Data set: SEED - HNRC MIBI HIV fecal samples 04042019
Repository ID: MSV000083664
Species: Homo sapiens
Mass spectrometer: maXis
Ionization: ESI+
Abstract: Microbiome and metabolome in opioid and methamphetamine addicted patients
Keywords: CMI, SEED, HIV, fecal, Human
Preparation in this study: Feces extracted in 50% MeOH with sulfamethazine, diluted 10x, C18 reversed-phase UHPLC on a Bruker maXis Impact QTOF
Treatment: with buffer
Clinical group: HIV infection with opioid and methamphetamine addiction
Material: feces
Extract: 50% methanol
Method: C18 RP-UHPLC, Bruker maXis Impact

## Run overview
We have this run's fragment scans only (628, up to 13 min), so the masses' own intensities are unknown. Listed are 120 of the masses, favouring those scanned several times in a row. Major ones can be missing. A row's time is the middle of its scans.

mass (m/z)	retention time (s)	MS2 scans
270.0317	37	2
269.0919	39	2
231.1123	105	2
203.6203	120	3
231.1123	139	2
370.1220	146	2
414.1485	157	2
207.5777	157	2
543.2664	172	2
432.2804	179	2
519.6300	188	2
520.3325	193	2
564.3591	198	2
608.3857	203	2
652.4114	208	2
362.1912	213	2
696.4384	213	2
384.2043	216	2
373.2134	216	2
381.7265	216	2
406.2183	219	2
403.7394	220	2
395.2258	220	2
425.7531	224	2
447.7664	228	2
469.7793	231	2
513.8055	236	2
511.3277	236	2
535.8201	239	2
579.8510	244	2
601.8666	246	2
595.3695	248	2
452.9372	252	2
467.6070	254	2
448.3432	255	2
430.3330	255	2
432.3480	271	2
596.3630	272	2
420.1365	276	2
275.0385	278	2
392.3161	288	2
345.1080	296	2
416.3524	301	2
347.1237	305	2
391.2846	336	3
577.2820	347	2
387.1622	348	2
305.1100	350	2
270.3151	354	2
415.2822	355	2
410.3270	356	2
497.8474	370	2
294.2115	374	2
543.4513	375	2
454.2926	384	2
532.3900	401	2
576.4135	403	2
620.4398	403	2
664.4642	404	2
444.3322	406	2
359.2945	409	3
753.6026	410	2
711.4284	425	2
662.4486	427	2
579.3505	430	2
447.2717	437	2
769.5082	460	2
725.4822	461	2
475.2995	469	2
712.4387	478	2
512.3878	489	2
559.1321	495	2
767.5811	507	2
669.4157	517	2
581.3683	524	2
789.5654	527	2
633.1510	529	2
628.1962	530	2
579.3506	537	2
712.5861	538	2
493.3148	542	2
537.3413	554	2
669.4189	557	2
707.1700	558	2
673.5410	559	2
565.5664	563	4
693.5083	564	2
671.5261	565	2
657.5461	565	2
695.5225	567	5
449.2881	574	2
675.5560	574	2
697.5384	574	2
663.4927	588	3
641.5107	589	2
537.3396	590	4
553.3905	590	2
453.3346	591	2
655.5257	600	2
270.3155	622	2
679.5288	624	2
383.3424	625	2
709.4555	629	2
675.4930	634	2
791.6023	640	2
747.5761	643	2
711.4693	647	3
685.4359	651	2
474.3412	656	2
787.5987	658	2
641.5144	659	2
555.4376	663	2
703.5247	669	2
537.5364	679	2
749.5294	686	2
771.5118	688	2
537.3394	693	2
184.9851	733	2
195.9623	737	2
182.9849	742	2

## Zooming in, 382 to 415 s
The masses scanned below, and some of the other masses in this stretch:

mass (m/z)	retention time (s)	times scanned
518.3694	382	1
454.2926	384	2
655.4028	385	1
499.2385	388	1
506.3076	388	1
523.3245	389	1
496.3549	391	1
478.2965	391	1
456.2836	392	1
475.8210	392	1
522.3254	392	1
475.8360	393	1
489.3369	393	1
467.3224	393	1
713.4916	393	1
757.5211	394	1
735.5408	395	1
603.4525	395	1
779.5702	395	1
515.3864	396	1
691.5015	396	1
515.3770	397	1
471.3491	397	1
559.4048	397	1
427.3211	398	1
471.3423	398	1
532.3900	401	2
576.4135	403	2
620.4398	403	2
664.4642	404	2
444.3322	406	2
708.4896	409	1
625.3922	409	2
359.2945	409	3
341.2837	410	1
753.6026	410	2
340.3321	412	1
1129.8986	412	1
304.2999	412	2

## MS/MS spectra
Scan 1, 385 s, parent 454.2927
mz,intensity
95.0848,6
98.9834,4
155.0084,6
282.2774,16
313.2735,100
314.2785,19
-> Level 3: LPE 16:0 | C21H44NO7P | [M+H]+.
Peaks:
  313.2735 C19H37O3+
  282.2774 C18H36NO+
  98.9834 H4O4P+
  95.0848 C7H11+

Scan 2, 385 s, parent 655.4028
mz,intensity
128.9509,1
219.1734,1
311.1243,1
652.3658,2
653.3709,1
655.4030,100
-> Tentative composition C33H60NaO11+. This ion alone may not settle the call.

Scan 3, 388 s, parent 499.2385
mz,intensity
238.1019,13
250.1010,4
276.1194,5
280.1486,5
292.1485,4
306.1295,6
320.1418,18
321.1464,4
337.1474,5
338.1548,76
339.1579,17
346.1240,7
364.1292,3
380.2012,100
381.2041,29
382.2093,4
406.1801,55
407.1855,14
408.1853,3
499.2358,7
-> Likely CC(C)c1c(C(=O)Nc2ccccc2)c(-c2ccccc2)c(-c2ccc(F)cc2)n1CCCCC(=O)O (C31H31FN2O3, [M+H]+). (p = 0.74).
Possible structures for C31H31FN2O3 [M+H]+ (probability):
  CC(C)c1c(C(=O)Nc2ccccc2)c(-c2ccccc2)c(-c2ccc(F)cc2)n1CCCCC(=O)O: 0.74
  something else: 0.26
Peaks:
  499.2358 precursor
  346.1240 C22H17FNO2+
  338.1548 C21H21FNO2+
  320.1418 C24H18N+
  292.1485 C20H19FN+
  280.1486 C19H19FN+
  250.1010 C17H13FN+
  238.1019 C16H13FN+

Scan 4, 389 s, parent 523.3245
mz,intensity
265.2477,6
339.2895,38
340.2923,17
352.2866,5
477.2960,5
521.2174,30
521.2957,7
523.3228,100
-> Ion formula C27H48NaO8+; adduct and structure open. This ion alone may not settle the call.

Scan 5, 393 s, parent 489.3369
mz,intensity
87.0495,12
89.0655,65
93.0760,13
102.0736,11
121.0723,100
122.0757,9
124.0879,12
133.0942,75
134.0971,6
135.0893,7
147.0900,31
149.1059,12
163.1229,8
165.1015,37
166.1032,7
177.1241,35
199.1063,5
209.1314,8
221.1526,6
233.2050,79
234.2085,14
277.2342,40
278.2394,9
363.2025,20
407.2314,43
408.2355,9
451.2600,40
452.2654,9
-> By mass alone: 165.1015 C9H13N2O+, 163.1229 C10H15N2+. No formula scored well. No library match.

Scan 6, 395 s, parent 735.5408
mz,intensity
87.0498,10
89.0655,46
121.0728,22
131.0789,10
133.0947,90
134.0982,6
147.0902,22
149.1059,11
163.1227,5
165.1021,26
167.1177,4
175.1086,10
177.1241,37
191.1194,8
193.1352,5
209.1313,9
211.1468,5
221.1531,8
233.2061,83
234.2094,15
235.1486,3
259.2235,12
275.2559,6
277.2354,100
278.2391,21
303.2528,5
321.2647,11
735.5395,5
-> By mass alone: 165.1021 C9H13N2O+, 163.1227 C10H15N2+. No formula scored well. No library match.

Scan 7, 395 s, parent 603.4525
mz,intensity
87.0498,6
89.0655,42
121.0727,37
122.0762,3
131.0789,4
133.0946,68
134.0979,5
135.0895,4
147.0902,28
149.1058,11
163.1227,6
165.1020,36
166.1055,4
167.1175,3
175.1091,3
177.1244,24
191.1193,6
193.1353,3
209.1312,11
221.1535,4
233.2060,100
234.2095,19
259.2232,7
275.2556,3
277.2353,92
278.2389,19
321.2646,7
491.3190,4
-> By mass alone: 165.1020 C9H13N2O+, 163.1227 C10H15N2+. No formula scored well. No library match.

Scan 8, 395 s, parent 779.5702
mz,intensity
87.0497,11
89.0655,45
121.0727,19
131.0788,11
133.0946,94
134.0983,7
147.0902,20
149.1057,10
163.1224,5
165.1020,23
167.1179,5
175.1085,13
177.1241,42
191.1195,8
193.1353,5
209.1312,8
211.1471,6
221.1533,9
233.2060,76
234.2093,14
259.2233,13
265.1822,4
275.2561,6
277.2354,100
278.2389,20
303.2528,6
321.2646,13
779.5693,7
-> By mass alone: 165.1020 C9H13N2O+, 163.1224 C10H15N2+. No formula scored well. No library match.

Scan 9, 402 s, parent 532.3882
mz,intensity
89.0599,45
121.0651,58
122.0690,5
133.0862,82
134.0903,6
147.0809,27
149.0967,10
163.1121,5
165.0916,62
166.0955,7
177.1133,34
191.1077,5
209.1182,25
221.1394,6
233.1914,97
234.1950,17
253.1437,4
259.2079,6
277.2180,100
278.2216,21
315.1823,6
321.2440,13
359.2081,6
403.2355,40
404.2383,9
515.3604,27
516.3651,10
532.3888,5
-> Mass differences fit NH3 to 515.3604. By mass alone: 133.0862 C6H13O3+, 121.0651 C8H9O+, 89.0599 C4H9O2+. Possible markers: 133.0862 (polyethylene glycol unit), 89.0599 (polyethylene glycol unit). No formula scored well. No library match.

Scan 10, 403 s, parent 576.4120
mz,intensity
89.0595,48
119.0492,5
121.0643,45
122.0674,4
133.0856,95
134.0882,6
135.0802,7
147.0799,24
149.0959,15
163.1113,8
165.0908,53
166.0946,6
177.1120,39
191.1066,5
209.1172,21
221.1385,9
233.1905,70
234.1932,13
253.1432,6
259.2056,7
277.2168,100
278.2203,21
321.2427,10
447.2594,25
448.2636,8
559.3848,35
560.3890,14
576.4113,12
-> Ion formula C30H58NO9+; adduct and structure open. (p = 1.00). Class: Benzene and substituted derivatives.
Peaks:
  576.4113 precursor
  447.2594 C22H39O9+
  259.2056 C18H27O+
  253.1432 C14H21O4+
  221.1385 C10H21O5+
  209.1172 C12H17O3+
  191.1066 C12H15O2+
  177.1120 C8H17O4+
  165.0908 C10H13O2+
  163.1113 C11H15O+
  149.0959 C10H13O+
  147.0799 C10H11O+
  135.0802 C9H11O+
  133.0856 C6H13O3+
  121.0643 C8H9O+
  119.0492 C8H7O+
  89.0595 C4H9O2+

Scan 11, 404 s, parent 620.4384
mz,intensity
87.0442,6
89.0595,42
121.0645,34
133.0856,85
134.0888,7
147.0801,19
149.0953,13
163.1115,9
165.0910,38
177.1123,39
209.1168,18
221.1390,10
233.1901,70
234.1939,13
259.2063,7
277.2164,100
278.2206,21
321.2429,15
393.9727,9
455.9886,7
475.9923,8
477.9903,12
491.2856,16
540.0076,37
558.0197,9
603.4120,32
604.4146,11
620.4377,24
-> [M+NH4]+ of C32H58O10; best candidate, uncertain: Igepal CA, CC(C)(C)CC(C)(C)c1ccc(OCCOCCOCCOCCOCCOCCOCCOCCOCCO)cc1. (p = 0.56). Class: Benzene and substituted derivatives.
Possible structures for C32H58O10 [M+NH4]+ (probability):
  Igepal CA, CC(C)(C)CC(C)(C)c1ccc(OCCOCCOCCOCCOCCOCCOCCOCCOCCO)cc1: 0.56
  CCCCCCCCc1ccc(OCCOCCOCCOCCOCCOCCOCCOCCOCCO)cc1: 0.13
  something else: 0.31
Peaks:
  620.4377 precursor
  491.2856 C24H43O10+
  321.2429 C23H31N+•
  277.2164 C18H29O2+
  233.1901 C16H25O+
  209.1168 C12H17O3+
  177.1123 C8H17O4+
  165.0910 C10H13O2+
  163.1115 C11H15O+
  149.0953 C10H13O+
  147.0801 C10H11O+
  133.0856 C6H13O3+
  121.0645 C8H9O+
  89.0595 C4H9O2+
  87.0442 C4H7O2+

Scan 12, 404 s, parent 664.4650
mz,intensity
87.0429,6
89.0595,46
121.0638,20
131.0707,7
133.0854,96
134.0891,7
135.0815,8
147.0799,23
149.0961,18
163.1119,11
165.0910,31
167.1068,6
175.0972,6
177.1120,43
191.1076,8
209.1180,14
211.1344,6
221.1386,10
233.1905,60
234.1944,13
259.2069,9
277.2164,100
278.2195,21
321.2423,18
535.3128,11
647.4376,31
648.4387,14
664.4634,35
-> Ion C34H66NO11+, likely [M+NH4]+ of C34H62O11; structure open. (p = 0.95).
Possible structures for C34H62O11 [M+NH4]+ (probability):
  Oxtoxynol-10, CC(C)(C)CC(C)(C)c1ccc(OCCOCCOCCOCCOCCOCCOCCOCCOCCOCCO)cc1: 0.47
  CCCCCCCCc1ccc(OCCOCCOCCOCCOCCOCCOCCOCCOCCOCCO)cc1: 0.09
  CCCCCC(C)(C)c1ccc(OCCOCCOCCOCCOCCOCCOCCOCCOCCOCCO)cc1: 0.03
  something else: 0.41
Peaks:
  664.4634 precursor
  321.2423 C20H33O3+
  277.2164 C18H29O2+
  221.1386 C10H21O5+
  177.1120 C8H17O4+
  167.1068 C10H15O2+
  165.0910 C10H13O2+
  163.1119 C11H15O+
  149.0961 C10H13O+
  147.0799 C10H11O+
  133.0854 C6H13O3+
  131.0707 C6H11O3+
  121.0638 C8H9O+
  89.0595 C4H9O2+
  87.0429 C4H7O2+

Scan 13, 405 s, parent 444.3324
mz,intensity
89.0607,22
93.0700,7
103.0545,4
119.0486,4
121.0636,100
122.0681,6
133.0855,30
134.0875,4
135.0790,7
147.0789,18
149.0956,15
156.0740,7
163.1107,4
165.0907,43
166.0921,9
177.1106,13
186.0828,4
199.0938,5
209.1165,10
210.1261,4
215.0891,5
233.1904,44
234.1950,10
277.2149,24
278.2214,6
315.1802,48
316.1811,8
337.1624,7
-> Likely CC(C)(C)CC(C)(C)c1ccc(OCCOCCOCCOCCOCCO)cc1 (C24H42O6, [M+NH4]+). (p = 0.72). Class: Benzene and substituted derivatives. A better scan would help confirm this.
Possible structures for C24H42O6 [M+NH4]+ (probability):
  CC(C)(C)CC(C)(C)c1ccc(OCCOCCOCCOCCOCCO)cc1: 0.72
  something else: 0.28
Peaks:
  315.1802 C16H27O6+ (piece *c1ccc(OCCOCCOCCOCCOCCO)cc1)
  209.1165 C12H17O3+
  165.0907 C10H13O2+
  163.1107 C11H15O+
  149.0956 C10H13O+
  121.0636 C8H9O+
  119.0486 C8H7O+
  93.0700 C7H9+

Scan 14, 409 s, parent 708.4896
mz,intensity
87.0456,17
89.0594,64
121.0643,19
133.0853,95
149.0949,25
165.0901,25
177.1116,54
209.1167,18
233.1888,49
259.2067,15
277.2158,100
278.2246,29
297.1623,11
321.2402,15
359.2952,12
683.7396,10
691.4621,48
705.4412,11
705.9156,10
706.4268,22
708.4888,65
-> [M+NH4]+ of C36H66O12; best candidate, uncertain: Octoxynol-11, CC(C)(C)CC(C)(C)c1ccc(OCCOCCOCCOCCOCCOCCOCCOCCOCCOCCOCCO)cc1. (p = 0.54).
Possible structures for C36H66O12 [M+NH4]+ (probability):
  Octoxynol-11, CC(C)(C)CC(C)(C)c1ccc(OCCOCCOCCOCCOCCOCCOCCOCCOCCOCCOCCO)cc1: 0.54
  CCCCCCCCc1ccc(OCCOCCOCCOCCOCCOCCOCCOCCOCCOCCOCCO)cc1: 0.08
  something else: 0.38
Peaks:
  708.4888 precursor
  691.4621 C36H67O12+
  321.2402 C20H33O3+
  297.1623 C23H21+
  277.2158 C18H29O2+
  233.1888 C16H25O+
  209.1167 C12H17O3+
  177.1116 C8H17O4+
  165.0901 C10H13O2+
  149.0949 C10H13O+
  133.0853 C6H13O3+
  121.0643 C8H9O+
  89.0594 C4H9O2+

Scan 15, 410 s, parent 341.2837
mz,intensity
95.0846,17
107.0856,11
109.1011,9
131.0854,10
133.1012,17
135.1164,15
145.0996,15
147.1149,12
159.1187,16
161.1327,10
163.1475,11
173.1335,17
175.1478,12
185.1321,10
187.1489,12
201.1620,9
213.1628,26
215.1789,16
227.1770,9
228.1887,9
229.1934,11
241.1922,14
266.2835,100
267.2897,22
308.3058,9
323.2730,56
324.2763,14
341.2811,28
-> Ion formula C24H37O+; adduct and structure open. A better scan would help confirm this.

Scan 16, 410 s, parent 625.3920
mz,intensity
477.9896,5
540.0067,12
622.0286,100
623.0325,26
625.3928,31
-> Ion formula C32H58NaO10+; adduct and structure open. This ion alone may not settle the call. Much of the strong signal is not assigned to this ion.

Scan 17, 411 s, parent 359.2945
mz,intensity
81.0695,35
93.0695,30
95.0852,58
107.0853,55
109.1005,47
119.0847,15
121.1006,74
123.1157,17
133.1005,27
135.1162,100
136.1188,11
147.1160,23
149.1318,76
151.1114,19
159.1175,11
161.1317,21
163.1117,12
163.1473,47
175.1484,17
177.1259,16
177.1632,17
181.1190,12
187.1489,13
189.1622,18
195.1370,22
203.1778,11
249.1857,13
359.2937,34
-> Ion formula C24H39O2+; adduct and structure open. (p = 1.00). Class: Steroids and steroid derivatives.
Peaks:
  359.2937 precursor
  195.1370 C12H19O2+
  189.1622 C14H21+
  177.1632 C13H21+
  175.1484 C13H19+
  163.1473 C12H19+
  163.1117 C11H15O+
  161.1317 C12H17+
  151.1114 C10H15O+
  149.1318 C11H17+
  147.1160 C11H15+
  135.1162 C10H15+
  133.1005 C10H13+
  123.1157 C9H15+
  121.1006 C9H13+
  119.0847 C9H11+
  109.1005 C8H13+
  107.0853 C8H11+
  95.0852 C7H11+
  93.0695 C7H9+
  81.0695 C6H9+

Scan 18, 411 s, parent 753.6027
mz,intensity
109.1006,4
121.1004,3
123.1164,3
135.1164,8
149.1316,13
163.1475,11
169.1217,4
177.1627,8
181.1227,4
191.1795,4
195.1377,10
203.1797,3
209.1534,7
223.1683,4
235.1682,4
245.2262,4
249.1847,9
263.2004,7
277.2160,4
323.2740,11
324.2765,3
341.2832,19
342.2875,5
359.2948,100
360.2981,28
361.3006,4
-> Ion formula C48H81O6+; adduct and structure open. (p = 1.00).
Peaks:
  359.2948 C24H39O2+
  341.2832 C24H37O+
  277.2160 C18H29O2+
  263.2004 C17H27O2+
  249.1847 C16H25O2+
  245.2262 C18H29+
  235.1682 C15H23O2+
  223.1683 C14H23O2+
  209.1534 C13H21O2+
  195.1377 C12H19O2+
  181.1227 C11H17O2+
  177.1627 C13H21+
  163.1475 C12H19+
  149.1316 C11H17+
  135.1164 C10H15+

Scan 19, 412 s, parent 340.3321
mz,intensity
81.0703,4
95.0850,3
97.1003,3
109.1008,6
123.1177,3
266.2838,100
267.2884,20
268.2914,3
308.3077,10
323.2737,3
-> By mass alone: 109.1008 C8H13+. Formula candidates: C20H42N3O+ 0.39. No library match.

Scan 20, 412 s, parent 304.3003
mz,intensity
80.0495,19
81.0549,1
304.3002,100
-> Cetylpyridinium, CCCCCCCCCCCCCCCC[n+]1ccccc1 or a close isomer (C21H38N, [M]+). (p = 0.91). Class: Pyridines and derivatives.
Peaks:
  304.3002 precursor
  80.0495 C5H6N+

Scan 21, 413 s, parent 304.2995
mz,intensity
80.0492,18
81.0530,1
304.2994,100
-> Cetylpyridinium, CCCCCCCCCCCCCCCC[n+]1ccccc1 or a close isomer (C21H38N, [M]+). (p = 0.91). Class: Pyridines and derivatives.
Peaks:
  304.2994 precursor
  80.0492 C5H6N+

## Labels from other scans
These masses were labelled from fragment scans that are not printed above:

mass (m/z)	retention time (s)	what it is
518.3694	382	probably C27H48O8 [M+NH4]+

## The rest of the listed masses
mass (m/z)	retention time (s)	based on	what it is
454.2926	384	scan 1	LPE 16:0, C21H44NO7P [M+H]+
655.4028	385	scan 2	tentatively C33H60NaO11+
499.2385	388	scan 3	likely CC(C)c1c(C(=O)Nc2ccccc2)c(-c2ccccc2)c(-c2ccc(F)cc2)n1CCCCC(=O)O, C31H31FN2O3 [M+H]+
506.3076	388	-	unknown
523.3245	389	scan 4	probably C27H48NaO8+
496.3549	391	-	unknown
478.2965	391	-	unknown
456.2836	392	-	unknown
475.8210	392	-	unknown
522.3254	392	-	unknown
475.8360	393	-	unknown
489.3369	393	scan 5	unknown
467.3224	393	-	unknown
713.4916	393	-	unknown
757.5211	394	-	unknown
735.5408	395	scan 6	unknown
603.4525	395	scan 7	unknown
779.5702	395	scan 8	unknown
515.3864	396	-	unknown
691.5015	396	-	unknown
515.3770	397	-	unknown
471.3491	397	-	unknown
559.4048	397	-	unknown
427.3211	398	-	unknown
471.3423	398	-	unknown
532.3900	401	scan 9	unknown
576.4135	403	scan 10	C30H58NO9+
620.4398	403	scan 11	tentatively Igepal CA, C32H58O10 [M+NH4]+, usually a lab contaminant
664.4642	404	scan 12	probably C34H62O11 [M+NH4]+
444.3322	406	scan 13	likely CC(C)(C)CC(C)(C)c1ccc(OCCOCCOCCOCCOCCO)cc1, C24H42O6 [M+NH4]+, usually a lab contaminant
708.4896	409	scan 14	tentatively Octoxynol-11, C36H66O12 [M+NH4]+, usually a lab contaminant
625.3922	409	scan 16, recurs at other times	probably C32H58NaO10+ (the spectrum may be mixed) (perhaps background, or a peak's tail)
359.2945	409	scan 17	C24H39O2+
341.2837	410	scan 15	probably C24H37O+
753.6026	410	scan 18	C48H81O6+
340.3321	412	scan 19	unknown
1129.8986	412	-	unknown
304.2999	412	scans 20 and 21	Cetylpyridinium or an isomer, C21H38N [M]+, usually a lab contaminant